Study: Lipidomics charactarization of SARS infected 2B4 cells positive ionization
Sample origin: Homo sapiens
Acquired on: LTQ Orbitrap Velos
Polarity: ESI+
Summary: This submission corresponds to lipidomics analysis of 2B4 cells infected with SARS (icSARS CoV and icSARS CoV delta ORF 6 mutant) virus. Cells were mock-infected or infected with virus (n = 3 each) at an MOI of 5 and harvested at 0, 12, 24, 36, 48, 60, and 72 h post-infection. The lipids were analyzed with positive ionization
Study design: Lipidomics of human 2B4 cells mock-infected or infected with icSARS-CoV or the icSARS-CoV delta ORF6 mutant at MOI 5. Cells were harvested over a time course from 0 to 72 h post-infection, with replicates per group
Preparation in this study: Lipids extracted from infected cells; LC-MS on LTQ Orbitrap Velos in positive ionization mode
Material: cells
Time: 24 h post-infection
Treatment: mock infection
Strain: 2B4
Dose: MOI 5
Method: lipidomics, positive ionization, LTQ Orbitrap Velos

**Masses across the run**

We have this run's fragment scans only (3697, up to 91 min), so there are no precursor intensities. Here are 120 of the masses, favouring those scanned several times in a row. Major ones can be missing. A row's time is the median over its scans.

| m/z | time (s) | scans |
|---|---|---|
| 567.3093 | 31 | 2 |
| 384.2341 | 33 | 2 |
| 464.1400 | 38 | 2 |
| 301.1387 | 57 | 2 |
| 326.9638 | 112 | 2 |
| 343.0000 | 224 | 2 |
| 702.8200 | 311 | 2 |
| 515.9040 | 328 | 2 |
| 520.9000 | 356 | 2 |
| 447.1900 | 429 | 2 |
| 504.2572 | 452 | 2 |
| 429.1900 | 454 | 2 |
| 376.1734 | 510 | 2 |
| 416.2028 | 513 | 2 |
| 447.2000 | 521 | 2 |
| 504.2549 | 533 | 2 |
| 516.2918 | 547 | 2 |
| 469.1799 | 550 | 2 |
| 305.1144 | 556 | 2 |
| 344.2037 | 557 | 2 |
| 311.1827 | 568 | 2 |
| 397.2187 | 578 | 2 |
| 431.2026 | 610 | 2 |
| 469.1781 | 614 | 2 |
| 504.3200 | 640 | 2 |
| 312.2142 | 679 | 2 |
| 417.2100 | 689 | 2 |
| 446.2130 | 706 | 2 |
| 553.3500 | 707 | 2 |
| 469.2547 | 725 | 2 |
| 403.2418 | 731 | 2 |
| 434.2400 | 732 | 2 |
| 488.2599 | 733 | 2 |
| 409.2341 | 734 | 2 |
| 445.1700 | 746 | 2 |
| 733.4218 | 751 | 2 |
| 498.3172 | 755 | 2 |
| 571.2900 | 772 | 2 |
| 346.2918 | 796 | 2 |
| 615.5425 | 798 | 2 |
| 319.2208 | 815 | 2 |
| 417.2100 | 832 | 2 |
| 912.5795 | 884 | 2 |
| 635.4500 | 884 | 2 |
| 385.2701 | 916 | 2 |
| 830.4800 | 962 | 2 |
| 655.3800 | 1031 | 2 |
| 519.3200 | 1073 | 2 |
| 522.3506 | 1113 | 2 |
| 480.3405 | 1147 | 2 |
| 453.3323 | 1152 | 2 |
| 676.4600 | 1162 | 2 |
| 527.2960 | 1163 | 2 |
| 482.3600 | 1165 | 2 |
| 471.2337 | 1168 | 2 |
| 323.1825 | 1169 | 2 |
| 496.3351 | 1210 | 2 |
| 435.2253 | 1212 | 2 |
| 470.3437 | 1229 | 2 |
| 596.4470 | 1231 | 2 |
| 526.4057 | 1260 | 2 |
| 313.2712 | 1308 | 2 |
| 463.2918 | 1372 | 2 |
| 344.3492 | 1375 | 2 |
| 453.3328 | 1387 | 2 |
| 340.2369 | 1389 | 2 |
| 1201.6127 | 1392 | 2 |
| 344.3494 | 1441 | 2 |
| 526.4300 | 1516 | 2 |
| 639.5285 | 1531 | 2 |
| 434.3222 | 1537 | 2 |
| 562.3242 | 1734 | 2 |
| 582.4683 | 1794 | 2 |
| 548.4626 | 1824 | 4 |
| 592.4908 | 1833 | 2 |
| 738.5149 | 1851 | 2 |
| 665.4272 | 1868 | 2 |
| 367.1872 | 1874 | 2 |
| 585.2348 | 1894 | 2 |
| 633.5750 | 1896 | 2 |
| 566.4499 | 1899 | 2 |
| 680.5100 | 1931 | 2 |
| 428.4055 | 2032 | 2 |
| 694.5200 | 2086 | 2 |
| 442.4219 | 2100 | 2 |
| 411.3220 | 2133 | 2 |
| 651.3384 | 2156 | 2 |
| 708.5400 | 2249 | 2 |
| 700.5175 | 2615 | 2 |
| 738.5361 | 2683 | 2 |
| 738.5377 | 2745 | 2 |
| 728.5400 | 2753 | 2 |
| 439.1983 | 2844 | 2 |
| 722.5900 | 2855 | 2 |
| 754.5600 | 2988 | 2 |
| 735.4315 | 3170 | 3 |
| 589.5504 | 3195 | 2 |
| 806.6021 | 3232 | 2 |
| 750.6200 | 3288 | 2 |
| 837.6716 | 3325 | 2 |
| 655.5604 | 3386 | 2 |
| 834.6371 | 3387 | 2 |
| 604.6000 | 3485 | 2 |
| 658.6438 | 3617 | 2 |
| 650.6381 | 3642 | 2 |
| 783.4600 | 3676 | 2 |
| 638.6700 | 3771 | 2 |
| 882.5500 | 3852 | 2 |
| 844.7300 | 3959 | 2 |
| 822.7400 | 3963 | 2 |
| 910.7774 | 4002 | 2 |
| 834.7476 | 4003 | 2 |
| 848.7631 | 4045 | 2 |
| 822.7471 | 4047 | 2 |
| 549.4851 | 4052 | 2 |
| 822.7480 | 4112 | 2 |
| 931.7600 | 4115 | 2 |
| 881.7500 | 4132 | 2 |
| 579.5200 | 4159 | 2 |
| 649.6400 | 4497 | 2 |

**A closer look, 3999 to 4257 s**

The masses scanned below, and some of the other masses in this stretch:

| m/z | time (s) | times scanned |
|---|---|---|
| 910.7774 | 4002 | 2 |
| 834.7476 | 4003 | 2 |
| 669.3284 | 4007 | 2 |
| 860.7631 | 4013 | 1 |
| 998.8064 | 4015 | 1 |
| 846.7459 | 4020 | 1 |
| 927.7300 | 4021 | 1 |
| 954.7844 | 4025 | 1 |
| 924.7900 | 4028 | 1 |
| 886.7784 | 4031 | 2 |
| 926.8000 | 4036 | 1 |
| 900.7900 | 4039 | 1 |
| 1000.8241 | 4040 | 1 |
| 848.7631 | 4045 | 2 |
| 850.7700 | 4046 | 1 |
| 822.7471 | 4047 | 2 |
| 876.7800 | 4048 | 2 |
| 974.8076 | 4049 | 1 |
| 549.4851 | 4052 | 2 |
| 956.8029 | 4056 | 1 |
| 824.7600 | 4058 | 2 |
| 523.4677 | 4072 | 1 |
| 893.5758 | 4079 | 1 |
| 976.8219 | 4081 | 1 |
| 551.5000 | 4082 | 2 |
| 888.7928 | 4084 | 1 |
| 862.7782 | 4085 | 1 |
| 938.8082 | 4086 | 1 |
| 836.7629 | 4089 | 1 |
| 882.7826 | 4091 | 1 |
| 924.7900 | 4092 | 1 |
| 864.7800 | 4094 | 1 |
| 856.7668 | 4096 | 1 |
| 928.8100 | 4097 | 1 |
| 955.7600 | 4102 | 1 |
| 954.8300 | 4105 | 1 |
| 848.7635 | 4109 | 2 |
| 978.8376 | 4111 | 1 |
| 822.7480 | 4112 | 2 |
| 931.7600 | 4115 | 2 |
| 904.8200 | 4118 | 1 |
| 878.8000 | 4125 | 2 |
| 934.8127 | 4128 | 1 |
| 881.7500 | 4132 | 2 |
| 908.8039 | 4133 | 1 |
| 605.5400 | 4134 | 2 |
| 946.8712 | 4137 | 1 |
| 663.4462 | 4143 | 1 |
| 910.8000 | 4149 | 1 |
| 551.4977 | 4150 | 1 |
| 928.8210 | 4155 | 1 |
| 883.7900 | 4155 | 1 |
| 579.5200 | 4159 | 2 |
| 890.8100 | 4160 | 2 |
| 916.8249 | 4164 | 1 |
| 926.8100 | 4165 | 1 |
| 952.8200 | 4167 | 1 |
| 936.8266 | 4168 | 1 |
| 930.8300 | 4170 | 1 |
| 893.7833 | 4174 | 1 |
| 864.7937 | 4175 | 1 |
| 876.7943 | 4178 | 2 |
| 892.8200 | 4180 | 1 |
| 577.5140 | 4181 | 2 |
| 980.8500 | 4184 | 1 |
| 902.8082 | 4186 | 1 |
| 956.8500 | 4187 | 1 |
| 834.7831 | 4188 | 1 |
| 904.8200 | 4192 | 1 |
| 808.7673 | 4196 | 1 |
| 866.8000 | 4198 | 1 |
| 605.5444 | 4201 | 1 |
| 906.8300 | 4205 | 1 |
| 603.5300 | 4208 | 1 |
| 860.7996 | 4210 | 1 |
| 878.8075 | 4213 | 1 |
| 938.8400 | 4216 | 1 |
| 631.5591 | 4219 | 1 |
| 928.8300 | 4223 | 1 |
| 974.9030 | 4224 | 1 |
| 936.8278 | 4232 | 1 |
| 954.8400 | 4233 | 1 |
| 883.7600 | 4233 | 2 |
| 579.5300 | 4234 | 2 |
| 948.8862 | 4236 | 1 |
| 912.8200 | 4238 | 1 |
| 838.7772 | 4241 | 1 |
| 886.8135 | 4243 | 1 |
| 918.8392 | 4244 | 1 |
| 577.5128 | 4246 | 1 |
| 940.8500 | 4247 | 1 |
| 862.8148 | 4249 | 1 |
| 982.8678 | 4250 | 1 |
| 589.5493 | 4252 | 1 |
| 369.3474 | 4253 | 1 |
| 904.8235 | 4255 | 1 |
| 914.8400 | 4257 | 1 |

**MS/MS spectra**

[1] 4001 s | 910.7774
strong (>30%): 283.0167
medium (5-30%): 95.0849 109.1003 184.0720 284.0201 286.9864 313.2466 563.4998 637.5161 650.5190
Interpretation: Tentative composition C58H104NO6+. Much of the strong signal is not assigned to this ion.

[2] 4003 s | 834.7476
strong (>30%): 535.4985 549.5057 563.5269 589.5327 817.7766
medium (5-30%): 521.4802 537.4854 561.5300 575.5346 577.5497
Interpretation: Tentative composition C52H100NO6+. This scan alone may not settle the call.

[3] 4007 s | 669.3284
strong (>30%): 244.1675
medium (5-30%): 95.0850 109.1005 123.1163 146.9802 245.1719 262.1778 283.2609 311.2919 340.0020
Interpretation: By mass alone: 123.1163 C9H15+, 109.1005 C8H13+, 95.0850 C7H11+.

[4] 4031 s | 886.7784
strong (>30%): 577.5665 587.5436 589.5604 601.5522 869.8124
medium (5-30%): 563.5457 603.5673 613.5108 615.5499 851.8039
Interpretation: Tentative composition C56H104NO6+. (p = 0.77).
Peaks: 615.5499 = C37H75O6+; 603.5673 = C40H75O3+; 601.5522 = C40H73O3+; 577.5665 = C42H73+

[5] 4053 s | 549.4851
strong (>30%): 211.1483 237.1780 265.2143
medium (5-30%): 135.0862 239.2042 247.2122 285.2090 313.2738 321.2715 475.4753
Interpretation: Tentative composition C35H65O4+. This scan alone may not settle the call.

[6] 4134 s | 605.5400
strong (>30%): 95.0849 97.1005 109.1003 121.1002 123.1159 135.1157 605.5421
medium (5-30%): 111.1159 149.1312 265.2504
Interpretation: Candidate ion formulas, none certain: C34H73N2O6+ 0.26. By mass alone: 149.1312 C11H17+, 135.1157 C10H15+, 123.1159 C9H15+, 121.1002 C9H13+, 111.1159 C8H15+, 109.1003 C8H13+, 97.1005 C7H13+, 95.0849 C7H11+.

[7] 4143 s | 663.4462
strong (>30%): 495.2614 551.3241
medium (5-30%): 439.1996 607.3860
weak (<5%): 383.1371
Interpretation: [M+H]+ of C42H63O4P; probably Tris(2,4-di-tert-butylphenyl)phosphate, CC(C)(C)c1ccc(OP(=O)(Oc2ccc(C(C)(C)C)cc2C(C)(C)C)Oc2ccc(C(C)(C)C)cc2C(C)(C)C)c(C(C)(C)C)c1 or a near isomer. (p = 0.75). Likely class: Organic phosphoric acids and derivatives.
Peaks: 607.3860 = C38H56O4P+ (C4H8 lost); 551.3241 = C34H48O4P+; 495.2614 = C30H40O4P+; 439.1996 = C26H32O4P+
Chance of each structure for C42H63O4P [M+H]+: Tris(2,4-di-tert-butylphenyl)phosphate, CC(C)(C)c1ccc(OP(=O)(Oc2ccc(C(C)(C)C)cc2C(C)(C)C)Oc2ccc(C(C)(C)C)cc2C(C)(C)C)c(C(C)(C)C)c1 0.43; tris(3,5-ditert-butylphenyl) phosphate, CC(C)(C)c1cc(OP(=O)(Oc2cc(C(C)(C)C)cc(C(C)(C)C)c2)Oc2cc(C(C)(C)C)cc(C(C)(C)C)c2)cc(C(C)(C)C)c1 0.04; none of these 0.53

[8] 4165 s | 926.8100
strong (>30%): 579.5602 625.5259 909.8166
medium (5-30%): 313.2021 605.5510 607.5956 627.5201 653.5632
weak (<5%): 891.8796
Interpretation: The ion is C59H108NO6+.

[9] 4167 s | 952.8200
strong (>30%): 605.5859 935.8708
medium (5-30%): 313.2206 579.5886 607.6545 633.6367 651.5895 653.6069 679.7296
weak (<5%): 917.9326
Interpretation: Tentative composition C61H110NO6+. This scan alone may not settle the call. (p = 0.51).
Peaks: 679.7296 = C46H95O2+; 653.6069 = C44H79NO2+•; 605.5859 = C43H75N+•

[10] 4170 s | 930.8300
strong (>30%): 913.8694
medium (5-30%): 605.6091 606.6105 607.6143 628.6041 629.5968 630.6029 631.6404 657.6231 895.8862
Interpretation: Tentative composition C59H110NO6+. What was isolated is the M+2 isotope of that ion.

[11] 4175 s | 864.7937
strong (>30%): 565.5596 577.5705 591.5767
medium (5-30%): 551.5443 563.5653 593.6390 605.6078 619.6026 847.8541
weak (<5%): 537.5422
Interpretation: Tentative composition C54H106NO6+. This scan alone may not settle the call.

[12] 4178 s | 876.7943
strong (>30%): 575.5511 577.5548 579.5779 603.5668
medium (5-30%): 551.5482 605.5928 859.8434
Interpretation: Tentative composition C55H106NO6+.

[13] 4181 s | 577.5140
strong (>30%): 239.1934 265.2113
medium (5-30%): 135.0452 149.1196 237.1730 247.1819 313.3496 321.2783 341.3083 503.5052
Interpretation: Tentative composition C37H69O4+. This scan alone may not settle the call.

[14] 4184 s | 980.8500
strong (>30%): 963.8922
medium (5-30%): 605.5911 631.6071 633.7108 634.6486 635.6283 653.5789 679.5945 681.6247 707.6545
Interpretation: Tentative composition C63H112NO6+. What was isolated is the M+2 isotope of that ion.

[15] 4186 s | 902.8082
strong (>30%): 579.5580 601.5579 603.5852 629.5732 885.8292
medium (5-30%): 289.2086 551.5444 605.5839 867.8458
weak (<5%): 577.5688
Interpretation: The ion is C57H108NO6+.

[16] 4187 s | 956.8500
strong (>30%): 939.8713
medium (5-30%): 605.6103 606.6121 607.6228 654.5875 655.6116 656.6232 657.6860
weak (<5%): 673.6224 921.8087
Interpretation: Tentative composition C61H112NO6+. What was isolated is the M+2 isotope of that ion.

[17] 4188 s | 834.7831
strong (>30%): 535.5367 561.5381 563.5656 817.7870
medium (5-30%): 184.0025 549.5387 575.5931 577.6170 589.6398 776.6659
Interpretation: Tentative composition C53H104NO5+.

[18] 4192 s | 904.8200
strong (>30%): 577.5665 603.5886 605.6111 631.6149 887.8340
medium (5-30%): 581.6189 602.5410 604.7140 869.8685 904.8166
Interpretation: Tentative composition C57H108NO6+. What was isolated is the M+2 isotope of that ion.

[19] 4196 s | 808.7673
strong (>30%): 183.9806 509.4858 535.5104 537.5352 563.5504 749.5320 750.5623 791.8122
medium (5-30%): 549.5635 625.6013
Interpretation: Tentative composition C51H102NO5+. Much of the strong signal is not assigned to this ion.

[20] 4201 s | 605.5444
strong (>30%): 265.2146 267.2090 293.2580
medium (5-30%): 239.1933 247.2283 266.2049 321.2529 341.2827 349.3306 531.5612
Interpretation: Tentative composition C39H73O4+.

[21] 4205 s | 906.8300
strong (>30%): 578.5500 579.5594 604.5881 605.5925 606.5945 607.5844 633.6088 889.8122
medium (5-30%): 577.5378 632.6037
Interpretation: Tentative composition C57H110NO6+. What was isolated is the M+2 isotope of that ion.

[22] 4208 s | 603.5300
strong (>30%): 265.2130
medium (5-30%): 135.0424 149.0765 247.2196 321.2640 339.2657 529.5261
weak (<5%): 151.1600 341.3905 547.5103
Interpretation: Tentative composition C39H71O4+. This scan alone may not settle the call. (p = 0.78).
Peaks: 265.2130 = C17H29O2+; 135.0424 = C8H7O2+

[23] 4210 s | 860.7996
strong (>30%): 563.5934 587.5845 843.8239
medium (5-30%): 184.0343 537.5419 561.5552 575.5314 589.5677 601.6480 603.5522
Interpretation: Tentative composition C55H106NO5+. This scan alone may not settle the call.

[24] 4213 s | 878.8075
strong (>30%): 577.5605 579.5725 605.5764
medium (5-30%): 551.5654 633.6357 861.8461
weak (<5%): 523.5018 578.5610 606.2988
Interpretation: Tentative composition C55H108NO6+. This scan alone may not settle the call.

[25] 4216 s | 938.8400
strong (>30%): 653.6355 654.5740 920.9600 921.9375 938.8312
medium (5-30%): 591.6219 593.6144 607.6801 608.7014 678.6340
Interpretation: Tentative composition C61H110NO5+. What was isolated is the M+2 isotope of that ion.

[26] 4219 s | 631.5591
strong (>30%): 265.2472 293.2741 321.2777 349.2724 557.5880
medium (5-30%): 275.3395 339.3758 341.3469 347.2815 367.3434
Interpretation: The ion is C41H75O4+. This scan alone may not settle the call.

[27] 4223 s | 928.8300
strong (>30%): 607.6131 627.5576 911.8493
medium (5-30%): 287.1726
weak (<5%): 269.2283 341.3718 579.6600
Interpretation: Tentative composition C59H110NO6+. This scan alone may not settle the call.

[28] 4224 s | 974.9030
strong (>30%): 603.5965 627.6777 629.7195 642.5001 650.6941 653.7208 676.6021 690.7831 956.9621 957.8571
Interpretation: Tentative composition C62H120NO6+.

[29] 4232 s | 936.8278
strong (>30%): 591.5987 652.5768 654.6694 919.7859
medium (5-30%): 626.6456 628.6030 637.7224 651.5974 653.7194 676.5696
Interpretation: Tentative composition C61H110NO5+. This scan alone may not settle the call.

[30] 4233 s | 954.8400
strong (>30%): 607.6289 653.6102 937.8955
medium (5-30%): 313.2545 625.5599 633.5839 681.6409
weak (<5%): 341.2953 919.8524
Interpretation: The ion is C61H112NO6+. This scan alone may not settle the call.

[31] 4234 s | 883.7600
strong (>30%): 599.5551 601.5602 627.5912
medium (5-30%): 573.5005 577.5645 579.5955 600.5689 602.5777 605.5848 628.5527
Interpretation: The ion is C55H104NaO6+. This scan alone may not settle the call.

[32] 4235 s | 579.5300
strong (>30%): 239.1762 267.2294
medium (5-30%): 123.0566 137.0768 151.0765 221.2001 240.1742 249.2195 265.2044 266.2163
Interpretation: The ion is C37H71O4+. This scan alone may not settle the call.

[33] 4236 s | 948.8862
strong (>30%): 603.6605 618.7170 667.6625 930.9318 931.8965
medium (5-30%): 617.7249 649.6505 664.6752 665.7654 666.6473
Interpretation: Tentative composition C60H118NO6+.

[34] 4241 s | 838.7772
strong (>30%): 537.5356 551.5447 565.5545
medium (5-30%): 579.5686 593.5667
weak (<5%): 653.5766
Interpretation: Tentative composition C52H104NO6+. This scan alone may not settle the call.

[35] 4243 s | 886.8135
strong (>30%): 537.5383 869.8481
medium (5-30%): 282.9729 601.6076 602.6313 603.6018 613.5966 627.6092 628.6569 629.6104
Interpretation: Tentative composition C57H108NO5+. This scan alone may not settle the call.

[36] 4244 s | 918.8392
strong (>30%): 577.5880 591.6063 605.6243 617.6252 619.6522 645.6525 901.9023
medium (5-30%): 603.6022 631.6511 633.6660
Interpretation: Tentative composition C58H112NO6+.

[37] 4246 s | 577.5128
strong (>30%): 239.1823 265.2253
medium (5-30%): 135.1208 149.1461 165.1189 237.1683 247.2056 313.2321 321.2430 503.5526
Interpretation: Tentative composition C37H69O4+. This scan alone may not settle the call.

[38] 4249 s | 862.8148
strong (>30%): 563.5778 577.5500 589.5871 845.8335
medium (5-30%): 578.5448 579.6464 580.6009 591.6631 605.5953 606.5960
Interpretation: The ion is C55H108NO5+. (p = 0.95). Likely class: Glycerolipids. This scan alone may not settle the call.
Peaks: 589.5871 = C40H77O2+; 580.6009 = C38H78NO2+; 578.5448 = C37H72NO3+; 577.5500 = C38H73O3+

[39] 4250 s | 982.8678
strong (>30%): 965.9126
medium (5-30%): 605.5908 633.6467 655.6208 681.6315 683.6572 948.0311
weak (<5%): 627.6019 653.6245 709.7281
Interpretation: Tentative composition C63H116NO6+. This scan alone may not settle the call. Much of the strong signal is not assigned to this ion.

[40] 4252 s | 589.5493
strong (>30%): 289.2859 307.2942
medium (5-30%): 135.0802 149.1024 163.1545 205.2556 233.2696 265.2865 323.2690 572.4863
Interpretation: Tentative composition C39H73O3+. This scan alone may not settle the call. Much of the strong signal is not assigned to this ion.

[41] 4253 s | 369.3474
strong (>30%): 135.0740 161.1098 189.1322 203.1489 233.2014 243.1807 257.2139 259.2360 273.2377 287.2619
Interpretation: Tentative composition C27H45+. This scan alone may not settle the call. Much of the strong signal is not assigned to this ion.

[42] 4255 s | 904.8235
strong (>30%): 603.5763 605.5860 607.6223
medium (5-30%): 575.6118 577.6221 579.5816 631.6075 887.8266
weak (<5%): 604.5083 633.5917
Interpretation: The ion is C57H110NO6+. This scan alone may not settle the call.

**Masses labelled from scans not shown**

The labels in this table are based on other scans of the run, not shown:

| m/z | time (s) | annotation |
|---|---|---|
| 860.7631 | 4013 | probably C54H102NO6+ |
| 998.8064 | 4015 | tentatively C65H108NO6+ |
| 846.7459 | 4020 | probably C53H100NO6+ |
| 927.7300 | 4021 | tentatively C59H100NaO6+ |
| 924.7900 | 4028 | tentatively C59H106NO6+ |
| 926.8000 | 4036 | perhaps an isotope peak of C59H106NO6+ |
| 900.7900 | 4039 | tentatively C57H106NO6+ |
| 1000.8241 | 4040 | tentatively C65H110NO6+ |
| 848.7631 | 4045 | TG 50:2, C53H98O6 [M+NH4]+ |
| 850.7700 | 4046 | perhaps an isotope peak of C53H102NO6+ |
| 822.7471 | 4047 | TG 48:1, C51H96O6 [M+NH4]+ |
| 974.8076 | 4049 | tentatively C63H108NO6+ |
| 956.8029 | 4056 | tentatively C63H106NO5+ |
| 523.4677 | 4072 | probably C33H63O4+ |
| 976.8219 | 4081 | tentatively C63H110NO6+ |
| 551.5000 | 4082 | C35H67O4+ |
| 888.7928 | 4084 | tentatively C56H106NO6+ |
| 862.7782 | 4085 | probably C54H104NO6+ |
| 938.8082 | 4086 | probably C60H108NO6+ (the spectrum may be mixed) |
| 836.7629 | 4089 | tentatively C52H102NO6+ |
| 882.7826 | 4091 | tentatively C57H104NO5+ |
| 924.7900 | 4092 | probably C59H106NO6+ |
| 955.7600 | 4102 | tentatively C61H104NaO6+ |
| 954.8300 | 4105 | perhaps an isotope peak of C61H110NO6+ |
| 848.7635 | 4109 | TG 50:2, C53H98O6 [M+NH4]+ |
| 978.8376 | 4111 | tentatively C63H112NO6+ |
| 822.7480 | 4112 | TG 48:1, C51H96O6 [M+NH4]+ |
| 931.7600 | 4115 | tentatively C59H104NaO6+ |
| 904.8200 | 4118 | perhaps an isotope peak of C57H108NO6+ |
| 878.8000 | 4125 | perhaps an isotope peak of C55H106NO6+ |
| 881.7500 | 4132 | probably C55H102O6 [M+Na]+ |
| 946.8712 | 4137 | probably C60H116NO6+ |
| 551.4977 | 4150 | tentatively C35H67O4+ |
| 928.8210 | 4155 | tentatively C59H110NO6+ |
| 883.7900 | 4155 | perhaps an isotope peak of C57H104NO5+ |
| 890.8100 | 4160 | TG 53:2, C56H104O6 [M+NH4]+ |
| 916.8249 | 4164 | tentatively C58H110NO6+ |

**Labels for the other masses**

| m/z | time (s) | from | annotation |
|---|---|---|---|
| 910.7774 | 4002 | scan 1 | tentatively C58H104NO6+ (the spectrum may be mixed) |
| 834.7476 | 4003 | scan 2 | tentatively C52H100NO6+ |
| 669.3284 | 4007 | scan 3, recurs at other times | no label (perhaps background, or a peak's tail) |
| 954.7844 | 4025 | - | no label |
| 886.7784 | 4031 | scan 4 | tentatively C56H104NO6+ |
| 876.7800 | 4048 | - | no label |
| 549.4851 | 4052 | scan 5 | tentatively C35H65O4+ |
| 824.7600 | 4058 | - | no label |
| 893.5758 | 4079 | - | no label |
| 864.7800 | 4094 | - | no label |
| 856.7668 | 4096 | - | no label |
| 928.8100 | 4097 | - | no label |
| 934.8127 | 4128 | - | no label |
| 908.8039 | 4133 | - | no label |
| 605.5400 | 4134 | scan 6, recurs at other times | no label (perhaps background, or a peak's tail) |
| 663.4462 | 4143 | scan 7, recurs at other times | likely Tris(2,4-di-tert-butylphenyl)phosphate or an isomer, C42H63O4P [M+H]+, usually a lab contaminant (perhaps background, or a peak's tail) |
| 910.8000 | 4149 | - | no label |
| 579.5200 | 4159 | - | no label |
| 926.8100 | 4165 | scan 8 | probably C59H108NO6+ |
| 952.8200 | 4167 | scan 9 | tentatively C61H110NO6+ |
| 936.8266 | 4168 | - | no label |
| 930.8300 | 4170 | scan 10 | perhaps an isotope peak of C59H110NO6+ |
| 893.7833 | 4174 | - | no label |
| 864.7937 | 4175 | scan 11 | tentatively C54H106NO6+ |
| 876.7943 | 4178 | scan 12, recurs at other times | tentatively C55H106NO6+ (perhaps background, or a peak's tail) |
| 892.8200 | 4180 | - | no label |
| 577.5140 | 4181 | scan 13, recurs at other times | tentatively C37H69O4+ (perhaps background, or a peak's tail) |
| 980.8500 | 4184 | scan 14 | perhaps an isotope peak of C63H112NO6+ |
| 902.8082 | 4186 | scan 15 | probably C57H108NO6+ |
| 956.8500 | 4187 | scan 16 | perhaps an isotope peak of C61H112NO6+ |
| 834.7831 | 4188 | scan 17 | tentatively C53H104NO5+ |
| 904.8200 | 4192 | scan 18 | perhaps an isotope peak of C57H108NO6+ |
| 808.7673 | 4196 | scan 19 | tentatively C51H102NO5+ (the spectrum may be mixed) |
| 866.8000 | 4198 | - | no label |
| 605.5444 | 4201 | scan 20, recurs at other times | tentatively C39H73O4+ (perhaps background, or a peak's tail) |
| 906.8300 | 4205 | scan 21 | perhaps an isotope peak of C57H110NO6+ |
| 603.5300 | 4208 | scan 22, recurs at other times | tentatively C39H71O4+ (perhaps background, or a peak's tail) |
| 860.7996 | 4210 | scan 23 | tentatively C55H106NO5+ |
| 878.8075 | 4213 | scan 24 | tentatively C55H108NO6+ |
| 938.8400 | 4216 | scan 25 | perhaps an isotope peak of C61H110NO5+ |
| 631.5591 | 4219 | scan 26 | probably C41H75O4+ |
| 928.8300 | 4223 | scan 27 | tentatively C59H110NO6+ |
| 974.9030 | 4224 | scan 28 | tentatively C62H120NO6+ |
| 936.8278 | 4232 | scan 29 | tentatively C61H110NO5+ |
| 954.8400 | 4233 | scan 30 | probably C61H112NO6+ |
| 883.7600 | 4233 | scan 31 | probably C55H104NaO6+ |
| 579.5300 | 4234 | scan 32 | probably C37H71O4+ |
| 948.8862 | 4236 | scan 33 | tentatively C60H118NO6+ |
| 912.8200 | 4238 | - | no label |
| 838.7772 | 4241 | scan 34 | tentatively C52H104NO6+ |
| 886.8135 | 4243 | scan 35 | tentatively C57H108NO5+ |
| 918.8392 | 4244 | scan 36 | tentatively C58H112NO6+ |
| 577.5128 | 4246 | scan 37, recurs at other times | tentatively C37H69O4+ (perhaps background, or a peak's tail) |
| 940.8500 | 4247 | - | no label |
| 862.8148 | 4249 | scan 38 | probably C55H108NO5+ |
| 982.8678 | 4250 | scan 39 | tentatively C63H116NO6+ (the spectrum may be mixed) |
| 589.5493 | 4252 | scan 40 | tentatively C39H73O3+ (the spectrum may be mixed) |
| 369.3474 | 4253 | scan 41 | tentatively C27H45+ (the spectrum may be mixed) |
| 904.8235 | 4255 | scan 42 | probably C57H110NO6+ |
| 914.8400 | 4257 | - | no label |